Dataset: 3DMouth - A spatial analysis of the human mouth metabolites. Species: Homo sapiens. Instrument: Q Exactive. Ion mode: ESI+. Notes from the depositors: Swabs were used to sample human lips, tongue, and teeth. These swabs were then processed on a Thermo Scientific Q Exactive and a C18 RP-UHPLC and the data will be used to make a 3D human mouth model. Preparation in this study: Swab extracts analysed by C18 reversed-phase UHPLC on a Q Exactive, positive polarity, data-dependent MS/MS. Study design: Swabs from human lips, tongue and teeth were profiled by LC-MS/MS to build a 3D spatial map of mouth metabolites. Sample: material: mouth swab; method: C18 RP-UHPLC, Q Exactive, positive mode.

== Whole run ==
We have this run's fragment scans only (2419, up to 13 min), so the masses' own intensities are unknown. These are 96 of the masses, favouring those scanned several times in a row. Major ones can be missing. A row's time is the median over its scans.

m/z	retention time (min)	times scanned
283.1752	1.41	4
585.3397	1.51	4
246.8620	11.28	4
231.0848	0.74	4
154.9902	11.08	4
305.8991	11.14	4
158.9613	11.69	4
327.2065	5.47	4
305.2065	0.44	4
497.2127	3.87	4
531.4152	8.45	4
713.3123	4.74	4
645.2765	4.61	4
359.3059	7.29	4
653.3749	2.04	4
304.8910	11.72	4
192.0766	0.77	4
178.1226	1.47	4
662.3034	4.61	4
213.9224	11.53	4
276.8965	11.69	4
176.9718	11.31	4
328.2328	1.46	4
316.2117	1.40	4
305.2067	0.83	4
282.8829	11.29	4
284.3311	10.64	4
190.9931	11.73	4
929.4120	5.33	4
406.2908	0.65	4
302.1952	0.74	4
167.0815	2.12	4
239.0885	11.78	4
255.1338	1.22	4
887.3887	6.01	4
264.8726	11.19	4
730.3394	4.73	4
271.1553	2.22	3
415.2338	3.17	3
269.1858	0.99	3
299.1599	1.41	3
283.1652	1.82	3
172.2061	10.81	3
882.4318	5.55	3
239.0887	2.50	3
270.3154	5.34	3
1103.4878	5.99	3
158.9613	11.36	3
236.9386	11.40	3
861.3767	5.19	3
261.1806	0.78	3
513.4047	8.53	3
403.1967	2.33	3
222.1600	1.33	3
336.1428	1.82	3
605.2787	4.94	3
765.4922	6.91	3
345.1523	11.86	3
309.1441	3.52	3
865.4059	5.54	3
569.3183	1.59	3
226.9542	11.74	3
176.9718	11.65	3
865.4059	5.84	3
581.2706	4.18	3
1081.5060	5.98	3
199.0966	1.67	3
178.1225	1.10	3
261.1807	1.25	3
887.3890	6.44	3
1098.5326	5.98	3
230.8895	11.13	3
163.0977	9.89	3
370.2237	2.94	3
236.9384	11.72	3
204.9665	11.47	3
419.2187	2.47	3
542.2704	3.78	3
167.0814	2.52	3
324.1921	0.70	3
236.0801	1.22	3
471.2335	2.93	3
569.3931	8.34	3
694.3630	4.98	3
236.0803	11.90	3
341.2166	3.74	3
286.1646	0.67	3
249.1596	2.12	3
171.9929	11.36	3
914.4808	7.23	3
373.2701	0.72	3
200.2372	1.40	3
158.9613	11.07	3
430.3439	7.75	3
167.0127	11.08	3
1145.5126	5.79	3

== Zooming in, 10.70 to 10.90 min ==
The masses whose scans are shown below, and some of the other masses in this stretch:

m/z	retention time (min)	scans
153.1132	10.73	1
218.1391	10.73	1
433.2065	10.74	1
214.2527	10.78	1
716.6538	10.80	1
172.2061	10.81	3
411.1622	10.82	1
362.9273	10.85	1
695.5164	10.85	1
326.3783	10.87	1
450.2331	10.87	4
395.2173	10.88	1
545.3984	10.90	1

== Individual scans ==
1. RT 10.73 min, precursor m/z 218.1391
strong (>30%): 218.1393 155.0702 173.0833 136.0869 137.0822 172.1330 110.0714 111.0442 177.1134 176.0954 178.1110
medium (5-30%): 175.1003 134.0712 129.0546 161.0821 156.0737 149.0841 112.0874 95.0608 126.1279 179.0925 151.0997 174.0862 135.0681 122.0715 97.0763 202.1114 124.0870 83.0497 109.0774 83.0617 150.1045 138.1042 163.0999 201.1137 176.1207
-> Tentative composition C10H20NO4+.
Annotated peaks: 218.1393 C10H20NO4+ precursor | 201.1137 C10H17O4+ (NH3 lost) | 177.1134 C8H17O4+ (C2H3N lost) | 172.1330 C9H18NO2+ (CH2O2 lost) | 161.0821 C7H13O4+ (C3H7N lost) | 137.0822 C5H13O4+ (C5H7N lost) | 129.0546 C6H9O3+ (C4H11NO lost) | 126.1279 C8H16N+ (C2H4O4 lost) | 111.0442 C6H7O2+ | 83.0497 C5H7O+ (C5H13NO3 lost)

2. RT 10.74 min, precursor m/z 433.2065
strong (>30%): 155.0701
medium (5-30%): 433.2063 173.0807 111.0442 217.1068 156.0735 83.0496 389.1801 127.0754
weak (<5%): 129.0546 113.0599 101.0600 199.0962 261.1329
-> Tentatively 1,4,7,14,17,20-hexaoxacyclohexacosane-8,13,21,26-tetrone, O=C1CCCCC(=O)OCCOCCOC(=O)CCCCC(=O)OCCOCCO1 (C20H32O10, [M+H]+). Likely class: Carboxylic acids and derivatives.
Annotated peaks: 433.2063 C20H33O10+ precursor | 389.1801 C18H29O9+ (C2H4O lost) | 217.1068 C10H17O5+ | 129.0546 C6H9O3+ | 127.0754 C7H11O2+ | 111.0442 C6H7O2+ | 83.0496 C5H7O+
Ranked candidates for C20H32O10 [M+H]+: 0.67 1,4,7,14,17,20-hexaoxacyclohexacosane-8,13,21,26-tetrone, O=C1CCCCC(=O)OCCOCCOC(=O)CCCCC(=O)OCCOCCO1 | 0.33 none of these

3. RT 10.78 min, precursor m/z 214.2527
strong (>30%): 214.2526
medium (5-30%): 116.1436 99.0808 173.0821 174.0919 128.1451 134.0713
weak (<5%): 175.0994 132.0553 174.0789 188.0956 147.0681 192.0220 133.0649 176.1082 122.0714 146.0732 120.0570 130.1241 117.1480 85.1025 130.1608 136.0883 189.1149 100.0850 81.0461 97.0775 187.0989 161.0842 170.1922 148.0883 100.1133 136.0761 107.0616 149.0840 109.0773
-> Tentative composition C14H32N+. This scan alone may not settle the call.

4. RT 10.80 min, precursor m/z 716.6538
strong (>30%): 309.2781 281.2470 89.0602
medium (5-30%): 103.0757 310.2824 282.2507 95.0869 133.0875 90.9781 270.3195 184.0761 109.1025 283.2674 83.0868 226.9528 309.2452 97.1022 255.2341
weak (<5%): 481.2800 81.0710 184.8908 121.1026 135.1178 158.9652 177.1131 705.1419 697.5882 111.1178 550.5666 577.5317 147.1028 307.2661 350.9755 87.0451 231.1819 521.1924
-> Small ions: 109.1025 C8H13+, 97.1022 C7H13+, 95.0869 C7H11+, 89.0602 C4H9O2+, 83.0868 C6H11+.

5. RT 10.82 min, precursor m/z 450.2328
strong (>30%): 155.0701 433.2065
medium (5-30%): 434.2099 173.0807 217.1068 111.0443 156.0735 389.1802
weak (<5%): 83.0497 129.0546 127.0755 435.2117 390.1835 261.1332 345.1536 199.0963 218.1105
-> Likely 1,4,7,14,17,20-hexaoxacyclohexacosane-8,13,21,26-tetrone, O=C1CCCCC(=O)OCCOCCOC(=O)CCCCC(=O)OCCOCCO1 (C20H32O10, [M+NH4]+). Likely class: Carboxylic acids and derivatives.
Annotated peaks: 433.2065 C20H33O10+ (NH3 lost) | 389.1802 C18H29O9+ (C2H7NO lost) | 217.1068 C10H17O5+ | 111.0443 C6H7O2+ | 83.0497 C5H7O+
Ranked candidates for C20H32O10 [M+NH4]+: 0.74 1,4,7,14,17,20-hexaoxacyclohexacosane-8,13,21,26-tetrone, O=C1CCCCC(=O)OCCOCCOC(=O)CCCCC(=O)OCCOCCO1 | 0.26 none of these

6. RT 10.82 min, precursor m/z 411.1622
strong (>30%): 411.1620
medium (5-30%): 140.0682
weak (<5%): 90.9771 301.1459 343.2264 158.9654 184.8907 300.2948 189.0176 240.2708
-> Tentative composition C18H28NaO9+. This ion alone may not settle the call.

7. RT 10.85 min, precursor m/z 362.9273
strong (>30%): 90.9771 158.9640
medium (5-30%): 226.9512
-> Likely salt cluster ion.

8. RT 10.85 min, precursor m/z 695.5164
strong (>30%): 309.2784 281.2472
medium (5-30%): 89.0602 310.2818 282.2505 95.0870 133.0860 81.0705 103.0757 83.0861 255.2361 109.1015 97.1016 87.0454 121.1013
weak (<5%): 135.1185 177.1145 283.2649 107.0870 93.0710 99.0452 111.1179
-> Small ions: 97.1016 C7H13+, 95.0870 C7H11+, 89.0602 C4H9O2+, 87.0454 C4H7O2+, 83.0861 C6H11+.

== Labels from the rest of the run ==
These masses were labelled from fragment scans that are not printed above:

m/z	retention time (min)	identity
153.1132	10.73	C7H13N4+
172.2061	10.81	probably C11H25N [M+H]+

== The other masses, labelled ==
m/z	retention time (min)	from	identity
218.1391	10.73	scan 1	tentatively C10H20NO4+
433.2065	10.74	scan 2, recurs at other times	tentatively 1,4,7,14,17,20-hexaoxacyclohexacosane-8,13,21,26-tetrone, C20H32O10 [M+H]+, usually a lab contaminant (perhaps background, or a peak's tail)
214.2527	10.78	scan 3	tentatively C14H32N+
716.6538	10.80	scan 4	unlabelled
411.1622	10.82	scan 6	tentatively C18H28NaO9+
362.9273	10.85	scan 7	probably a salt cluster ion
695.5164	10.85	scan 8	unlabelled
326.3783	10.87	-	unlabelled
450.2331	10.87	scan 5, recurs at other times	likely 1,4,7,14,17,20-hexaoxacyclohexacosane-8,13,21,26-tetrone, C20H32O10 [M+NH4]+, usually a lab contaminant (perhaps background, or a peak's tail)
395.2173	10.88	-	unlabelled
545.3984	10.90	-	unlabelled